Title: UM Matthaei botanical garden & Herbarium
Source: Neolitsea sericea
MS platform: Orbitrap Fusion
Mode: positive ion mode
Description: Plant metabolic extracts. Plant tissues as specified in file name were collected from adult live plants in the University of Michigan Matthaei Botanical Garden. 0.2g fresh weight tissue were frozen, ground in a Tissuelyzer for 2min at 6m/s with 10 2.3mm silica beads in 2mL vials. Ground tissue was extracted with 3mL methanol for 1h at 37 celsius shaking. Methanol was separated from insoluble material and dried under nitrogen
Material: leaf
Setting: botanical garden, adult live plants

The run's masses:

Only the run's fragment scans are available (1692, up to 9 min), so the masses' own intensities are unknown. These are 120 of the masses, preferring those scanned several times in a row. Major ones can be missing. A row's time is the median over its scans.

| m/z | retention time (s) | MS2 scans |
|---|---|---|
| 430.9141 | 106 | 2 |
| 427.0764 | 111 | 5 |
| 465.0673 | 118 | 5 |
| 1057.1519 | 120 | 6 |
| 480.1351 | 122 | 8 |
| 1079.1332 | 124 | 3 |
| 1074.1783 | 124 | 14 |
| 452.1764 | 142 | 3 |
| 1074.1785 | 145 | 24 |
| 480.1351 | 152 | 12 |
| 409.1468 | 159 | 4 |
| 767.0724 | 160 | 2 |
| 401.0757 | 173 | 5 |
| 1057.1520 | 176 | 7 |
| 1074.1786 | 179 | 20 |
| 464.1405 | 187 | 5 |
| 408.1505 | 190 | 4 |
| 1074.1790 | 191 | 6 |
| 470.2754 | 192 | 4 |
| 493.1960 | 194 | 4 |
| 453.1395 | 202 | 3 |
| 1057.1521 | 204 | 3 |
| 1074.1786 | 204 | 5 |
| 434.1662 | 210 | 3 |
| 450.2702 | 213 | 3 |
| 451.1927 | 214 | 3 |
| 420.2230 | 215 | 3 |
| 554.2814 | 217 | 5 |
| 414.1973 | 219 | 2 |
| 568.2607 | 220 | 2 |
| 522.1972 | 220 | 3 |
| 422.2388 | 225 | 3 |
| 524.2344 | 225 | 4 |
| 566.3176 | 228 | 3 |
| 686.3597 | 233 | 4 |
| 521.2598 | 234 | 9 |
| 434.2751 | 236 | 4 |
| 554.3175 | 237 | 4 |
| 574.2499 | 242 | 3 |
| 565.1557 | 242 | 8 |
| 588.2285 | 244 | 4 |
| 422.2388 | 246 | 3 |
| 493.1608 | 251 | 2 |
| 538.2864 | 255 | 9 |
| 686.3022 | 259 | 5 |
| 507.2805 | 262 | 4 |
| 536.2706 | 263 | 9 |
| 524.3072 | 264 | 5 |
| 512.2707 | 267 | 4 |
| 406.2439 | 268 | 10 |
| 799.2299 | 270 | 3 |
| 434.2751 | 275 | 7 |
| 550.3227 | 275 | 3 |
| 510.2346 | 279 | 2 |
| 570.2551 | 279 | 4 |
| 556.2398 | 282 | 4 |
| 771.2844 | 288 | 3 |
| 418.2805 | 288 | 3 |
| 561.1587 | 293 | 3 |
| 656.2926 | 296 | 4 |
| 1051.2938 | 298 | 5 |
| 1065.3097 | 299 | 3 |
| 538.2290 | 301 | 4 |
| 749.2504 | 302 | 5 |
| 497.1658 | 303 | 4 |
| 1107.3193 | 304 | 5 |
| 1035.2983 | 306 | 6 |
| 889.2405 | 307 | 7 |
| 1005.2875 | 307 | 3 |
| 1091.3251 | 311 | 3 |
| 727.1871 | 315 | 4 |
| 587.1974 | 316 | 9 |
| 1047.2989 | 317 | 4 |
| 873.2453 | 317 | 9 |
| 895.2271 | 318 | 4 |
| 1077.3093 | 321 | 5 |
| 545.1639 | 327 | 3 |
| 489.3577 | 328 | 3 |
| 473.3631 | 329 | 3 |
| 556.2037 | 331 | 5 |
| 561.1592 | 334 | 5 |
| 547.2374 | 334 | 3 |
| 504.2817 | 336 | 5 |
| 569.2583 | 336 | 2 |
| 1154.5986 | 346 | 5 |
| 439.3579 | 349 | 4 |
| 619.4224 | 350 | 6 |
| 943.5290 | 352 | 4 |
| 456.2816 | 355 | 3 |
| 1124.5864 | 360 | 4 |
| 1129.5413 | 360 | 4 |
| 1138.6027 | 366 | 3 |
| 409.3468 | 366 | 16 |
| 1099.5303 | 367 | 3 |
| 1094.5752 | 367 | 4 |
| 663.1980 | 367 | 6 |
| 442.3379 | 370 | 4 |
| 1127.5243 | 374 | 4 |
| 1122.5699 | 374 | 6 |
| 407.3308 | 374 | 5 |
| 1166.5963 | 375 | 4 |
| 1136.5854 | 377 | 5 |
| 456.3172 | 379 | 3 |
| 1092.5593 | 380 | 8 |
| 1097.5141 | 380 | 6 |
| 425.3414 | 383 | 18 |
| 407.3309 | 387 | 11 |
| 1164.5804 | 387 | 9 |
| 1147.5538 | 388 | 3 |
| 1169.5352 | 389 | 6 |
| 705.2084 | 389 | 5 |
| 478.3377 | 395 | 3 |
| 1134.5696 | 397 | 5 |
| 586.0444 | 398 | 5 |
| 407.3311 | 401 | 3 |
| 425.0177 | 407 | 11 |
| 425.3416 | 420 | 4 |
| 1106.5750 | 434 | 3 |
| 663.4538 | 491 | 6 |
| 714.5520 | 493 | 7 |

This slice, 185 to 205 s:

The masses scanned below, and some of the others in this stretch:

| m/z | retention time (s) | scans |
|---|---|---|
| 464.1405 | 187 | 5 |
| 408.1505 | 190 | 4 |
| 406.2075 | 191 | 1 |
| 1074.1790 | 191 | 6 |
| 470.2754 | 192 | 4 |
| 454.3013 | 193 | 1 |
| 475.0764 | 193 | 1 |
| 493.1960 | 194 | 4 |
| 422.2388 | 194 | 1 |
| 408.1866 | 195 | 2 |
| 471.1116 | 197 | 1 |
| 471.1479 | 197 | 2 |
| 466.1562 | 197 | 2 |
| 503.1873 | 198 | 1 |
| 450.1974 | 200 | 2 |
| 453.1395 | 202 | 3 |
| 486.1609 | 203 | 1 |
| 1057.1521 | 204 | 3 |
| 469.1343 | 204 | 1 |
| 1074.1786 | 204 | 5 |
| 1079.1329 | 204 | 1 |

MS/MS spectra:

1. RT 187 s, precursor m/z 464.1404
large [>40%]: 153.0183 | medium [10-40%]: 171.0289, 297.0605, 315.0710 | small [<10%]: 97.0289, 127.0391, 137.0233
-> Ion formula C18H26NO13+; adduct and structure open.
Fragment ions:
  97.0289 C5H5O2+
  127.0391 C6H7O3+
  137.0233 C7H5O3+
  153.0183 C7H5O4+
  171.0289 C7H7O5+
  297.0605 C13H13O8+ loss of C5H13NO5
  315.0710 C13H15O9+ loss of C5H11NO4

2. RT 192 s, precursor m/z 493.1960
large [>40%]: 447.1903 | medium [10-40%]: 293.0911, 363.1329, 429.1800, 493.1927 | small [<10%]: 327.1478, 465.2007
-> Mass differences fit CH2O2 to 447.1903, CH2O2 + H2O to 429.1800.

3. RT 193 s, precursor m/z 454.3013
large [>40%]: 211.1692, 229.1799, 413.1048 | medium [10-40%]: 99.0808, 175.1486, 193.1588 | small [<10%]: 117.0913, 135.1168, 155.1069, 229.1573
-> By mass alone: 155.1069 C9H15O2+, 99.0808 C6H11O+.

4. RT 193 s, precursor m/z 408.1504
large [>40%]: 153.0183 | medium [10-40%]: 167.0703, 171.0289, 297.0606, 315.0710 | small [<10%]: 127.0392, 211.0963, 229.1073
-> Likely formula C16H22O11 ([M+NH4]+, ion C16H26NO11+). Class: Benzene and substituted derivatives.
Chance of each structure for C16H22O11 [M+NH4]+:
  0.49 CC(O)COC1OC(COC(=O)c2cc(O)c(O)c(O)c2)C(O)C(O)C1O
  0.07 CC(CO)OC1OC(COC(=O)c2cc(O)c(O)c(O)c2)C(O)C(O)C1O (in silico)
  0.44 something else
Fragment ions:
  127.0392 C6H7O3+
  153.0183 C7H5O4+
  167.0703 C9H11O3+
  171.0289 C7H7O5+
  211.0963 C11H15O4+ loss of C5H11NO7
  229.1073 C11H17O5+ loss of C5H9NO6
  297.0606 C13H13O8+
  315.0710 C13H15O9+

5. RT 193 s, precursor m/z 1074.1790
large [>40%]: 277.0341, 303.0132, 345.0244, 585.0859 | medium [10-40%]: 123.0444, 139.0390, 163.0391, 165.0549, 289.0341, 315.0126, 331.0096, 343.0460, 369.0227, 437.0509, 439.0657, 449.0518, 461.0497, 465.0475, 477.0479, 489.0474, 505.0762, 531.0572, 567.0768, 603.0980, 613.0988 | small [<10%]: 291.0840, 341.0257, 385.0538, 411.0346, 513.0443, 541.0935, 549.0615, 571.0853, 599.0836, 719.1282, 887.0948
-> Tentative composition C49H40NO27+. Class: Tannins.
Fragment ions:
  123.0444 C7H7O2+
  139.0390 C7H7O3+
  163.0391 C9H7O3+
  165.0549 C9H9O3+
  277.0341 C13H9O7+
  289.0341 C14H9O7+
  343.0460 C17H11O8+
  345.0244 C16H9O9+
  411.0346 C20H11O10+
  437.0509 C22H13O10+
  439.0657 C22H15O10+
  449.0518 C23H13O10+
  505.0762 C26H17O11+
  599.0836 C31H19O13+
  603.0980 C27H23O16+
  613.0988 C32H21O13+
  887.0948 C41H27O23+ loss of C8H13NO4

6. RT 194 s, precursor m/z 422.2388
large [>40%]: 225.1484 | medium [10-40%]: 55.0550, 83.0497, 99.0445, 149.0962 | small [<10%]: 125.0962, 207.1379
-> Likely formula C19H32O9 ([M+NH4]+, ion C19H36NO9+).
Fragment ions:
  55.0550 C4H7+
  83.0497 C5H7O+
  99.0445 C5H7O2+
  125.0962 C8H13O+
  149.0962 C10H13O+
  207.1379 C13H19O2+
  225.1484 C13H21O3+ loss of C6H15NO6

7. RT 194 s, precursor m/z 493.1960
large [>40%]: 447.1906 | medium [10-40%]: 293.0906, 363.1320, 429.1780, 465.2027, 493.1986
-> Tentative composition C25H30N2NaO7+. This ion alone may not settle the call.
Fragment ions:
  293.0906 C15H14N2NaO3+
  363.1320 C19H20N2NaO4+ loss of C6H10O3
  429.1780 C24H26N2NaO4+ loss of CH2O2 + H2O
  447.1906 C24H28N2NaO5+ loss of CH2O2
  493.1986 C25H30N2NaO7+ (precursor)

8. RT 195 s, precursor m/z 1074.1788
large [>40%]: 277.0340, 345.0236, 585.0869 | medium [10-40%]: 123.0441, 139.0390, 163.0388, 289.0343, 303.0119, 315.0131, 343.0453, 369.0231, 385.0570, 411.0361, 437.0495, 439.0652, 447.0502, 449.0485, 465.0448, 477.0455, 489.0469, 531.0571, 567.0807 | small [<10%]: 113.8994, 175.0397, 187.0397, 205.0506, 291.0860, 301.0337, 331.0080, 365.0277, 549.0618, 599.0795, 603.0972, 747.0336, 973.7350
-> Tentative composition C49H40NO27+. Class: Tannins.
Fragment ions:
  123.0441 C7H7O2+
  139.0390 C7H7O3+
  163.0388 C9H7O3+
  175.0397 C10H7O3+
  187.0397 C11H7O3+
  205.0506 C11H9O4+
  277.0340 C13H9O7+
  289.0343 C14H9O7+
  291.0860 C15H15O6+
  301.0337 C15H9O7+
  343.0453 C17H11O8+
  345.0236 C16H9O9+
  411.0361 C20H11O10+
  437.0495 C22H13O10+
  439.0652 C22H15O10+
  477.0455 C24H13O11+
  489.0469 C25H13O11+
  603.0972 C27H23O16+
  747.0336 C30H19O23+

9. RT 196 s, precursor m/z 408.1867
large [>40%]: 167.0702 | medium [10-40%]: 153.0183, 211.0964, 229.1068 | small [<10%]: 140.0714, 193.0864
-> [M+NH4]+ of C17H26O10; a weak lead is COc1cc(CC(O)CO)cc(OC)c1OC1OC(CO)C(O)C(O)C1O or something close to it.
Chance of each structure for C17H26O10 [M+NH4]+:
  0.43 COc1cc(CC(O)CO)cc(OC)c1OC1OC(CO)C(O)C(O)C1O
  0.10 Todatriol glucoside, COc1cc(CC(O)COC2OC(CO)C(O)C(O)C2O)cc(O)c1OC
  0.06 COc1cc(CC(O)COC2OC(CO)C(O)C(O)C2O)cc(OC)c1O
  0.41 something else
Fragment ions:
  153.0183 C7H5O4+
  167.0702 C9H11O3+
  193.0864 C11H13O3+
  211.0964 C11H15O4+ loss of C6H15NO6
  229.1068 C11H17O5+ loss of C6H13NO5

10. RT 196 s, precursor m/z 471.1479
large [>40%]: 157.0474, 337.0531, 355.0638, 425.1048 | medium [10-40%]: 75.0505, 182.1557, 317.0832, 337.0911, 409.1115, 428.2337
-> Ranked ion formulas (unconfirmed): C19H28NaO12+, score 0.83. Top candidate: [M+Na]+ of C19H28O12. If C19H28NaO12+: assigned product ions: 425.1048 C17H22NaO11+, 409.1115 C17H22NaO10+, 355.0638 C13H16NaO10+, 337.0911 C16H17O8+, 337.0531 C13H14NaO9+, 157.0474 C5H10NaO4+.

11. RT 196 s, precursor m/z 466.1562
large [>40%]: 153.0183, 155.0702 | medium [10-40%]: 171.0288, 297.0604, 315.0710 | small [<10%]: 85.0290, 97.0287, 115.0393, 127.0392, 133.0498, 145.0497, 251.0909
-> Ion formula C18H28NO13+; adduct and structure open.
Fragment ions:
  85.0290 C4H5O2+
  97.0287 C5H5O2+
  115.0393 C5H7O3+
  127.0392 C6H7O3+
  133.0498 C5H9O4+
  145.0497 C6H9O4+
  153.0183 C7H5O4+
  155.0702 C8H11O3+
  171.0288 C7H7O5+
  251.0909 C13H15O5+
  315.0710 C13H15O9+ loss of C5H13NO4

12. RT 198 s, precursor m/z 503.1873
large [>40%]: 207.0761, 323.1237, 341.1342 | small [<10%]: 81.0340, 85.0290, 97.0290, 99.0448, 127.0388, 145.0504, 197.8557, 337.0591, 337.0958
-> Likely formula C21H30N2O12 ([M+H]+, ion C21H31N2O12+).
Fragment ions:
  81.0340 C5H5O+
  85.0290 C4H5O2+
  97.0290 C5H5O2+
  99.0448 C5H7O2+
  127.0388 C6H7O3+
  145.0504 C6H9O4+
  207.0761 C10H11N2O3+
  323.1237 C15H19N2O6+ loss of C6H12O6
  341.1342 C15H21N2O7+ loss of C6H10O5

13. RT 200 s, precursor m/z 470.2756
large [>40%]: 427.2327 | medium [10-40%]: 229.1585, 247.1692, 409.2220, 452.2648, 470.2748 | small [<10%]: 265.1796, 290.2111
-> Ion formula C24H40NO8+; adduct and structure open.
Fragment ions:
  229.1585 C16H21O+
  247.1692 C16H23O2+
  265.1796 C16H25O3+
  290.2111 C18H28NO2+ loss of C6H12O6
  409.2220 C22H33O7+ loss of C2H7NO
  427.2327 C22H35O8+ loss of C2H5N
  452.2648 C24H38NO7+ loss of H2O
  470.2748 C24H40NO8+ (precursor)

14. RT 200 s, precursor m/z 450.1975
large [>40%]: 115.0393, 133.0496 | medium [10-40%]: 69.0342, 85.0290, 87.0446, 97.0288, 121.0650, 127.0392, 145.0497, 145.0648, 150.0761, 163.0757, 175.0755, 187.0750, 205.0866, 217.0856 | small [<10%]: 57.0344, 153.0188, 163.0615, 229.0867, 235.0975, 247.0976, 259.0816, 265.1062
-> [M+NH4]+ of C19H28O11: osmanthuside H, OCC1(O)COC(OCC2OC(OCCc3ccc(O)cc3)C(O)C(O)C2O)C1O, or an isomer much like it. Class: Phenols.
Fragment ions:
  57.0344 C3H5O+
  69.0342 C4H5O+
  85.0290 C4H5O2+
  87.0446 C4H7O2+
  97.0288 C5H5O2+
  115.0393 C5H7O3+
  121.0650 C8H9O+
  127.0392 C6H7O3+
  133.0496 C5H9O4+
  145.0497 C6H9O4+
  145.0648 C10H9O+
  150.0761 C5H12NO4+
  153.0188 C7H5O4+
  163.0757 C10H11O2+
  175.0755 C11H11O2+
  187.0750 C12H11O2+
  205.0866 C12H13O3+
  217.0856 C13H13O3+
  229.0867 C14H13O3+
  235.0975 C13H15O4+
  247.0976 C14H15O4+
  259.0816 C11H15O7+ loss of C8H17NO4

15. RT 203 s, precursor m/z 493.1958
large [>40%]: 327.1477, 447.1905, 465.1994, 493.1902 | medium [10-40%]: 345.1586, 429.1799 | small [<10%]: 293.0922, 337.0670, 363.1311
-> Mass differences fit CH2O2 to 447.1905, CH2O2 + H2O to 429.1799. Ranked ion formulas (unconfirmed): C25H30N2NaO7+, score 0.11.

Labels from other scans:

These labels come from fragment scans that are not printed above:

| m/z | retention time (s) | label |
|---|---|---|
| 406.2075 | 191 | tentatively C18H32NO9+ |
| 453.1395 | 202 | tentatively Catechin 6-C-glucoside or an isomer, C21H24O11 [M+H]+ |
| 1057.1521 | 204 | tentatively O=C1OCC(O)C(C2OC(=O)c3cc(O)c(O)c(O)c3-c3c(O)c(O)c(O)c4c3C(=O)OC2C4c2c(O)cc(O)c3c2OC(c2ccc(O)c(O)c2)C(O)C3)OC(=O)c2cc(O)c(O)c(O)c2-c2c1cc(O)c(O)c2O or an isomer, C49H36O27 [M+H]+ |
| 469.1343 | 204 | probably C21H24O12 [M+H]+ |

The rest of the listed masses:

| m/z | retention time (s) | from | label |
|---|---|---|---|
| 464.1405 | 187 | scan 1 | C18H26NO13+ |
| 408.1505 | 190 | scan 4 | probably C16H22O11 [M+NH4]+ |
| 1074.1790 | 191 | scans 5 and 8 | tentatively C49H40NO27+ |
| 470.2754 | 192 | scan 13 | C24H40NO8+ |
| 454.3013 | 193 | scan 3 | unknown |
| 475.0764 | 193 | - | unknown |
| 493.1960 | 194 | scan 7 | tentatively C25H30N2NaO7+ |
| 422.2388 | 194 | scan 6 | probably C19H32O9 [M+NH4]+ |
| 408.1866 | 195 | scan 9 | tentatively COc1cc(CC(O)CO)cc(OC)c1OC1OC(CO)C(O)C(O)C1O or an isomer, C17H26O10 [M+NH4]+ |
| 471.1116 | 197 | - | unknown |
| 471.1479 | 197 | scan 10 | unknown |
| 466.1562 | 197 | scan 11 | C18H28NO13+ |
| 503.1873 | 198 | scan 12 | probably C21H30N2O12 [M+H]+ |
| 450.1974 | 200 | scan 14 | osmanthuside H or an isomer, C19H28O11 [M+NH4]+ |
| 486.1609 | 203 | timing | probably [M+NH4]+ of the molecule that gives 469.1343 (C21H24O12) |
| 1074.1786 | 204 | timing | probably [M+NH4]+ of the molecule that gives 1057.1521 (C49H36O27) |
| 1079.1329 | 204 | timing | probably [M+Na]+ of the molecule that gives 1057.1521 (C49H36O27) |

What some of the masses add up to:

- At 204 s, 3 masses probably come from one molecule, tentatively O=C1OCC(O)C(C2OC(=O)c3cc(O)c(O)c(O)c3-c3c(O)c(O)c(O)c4c3C(=O)OC2C4c2c(O)cc(O)c3c2OC(c2ccc(O)c(O)c2)C(O)C3)OC(=O)c2cc(O)c(O)c(O)c2-c2c1cc(O)c(O)c2O or an isomer (C49H36O27): 1057.1521 [M+H]+, 1079.1329 [M+Na]+ and 1074.1786 [M+NH4]+.
- At 204 s, 2 masses probably come from one molecule, C21H24O12: 469.1343 [M+H]+ and 486.1609 [M+NH4]+.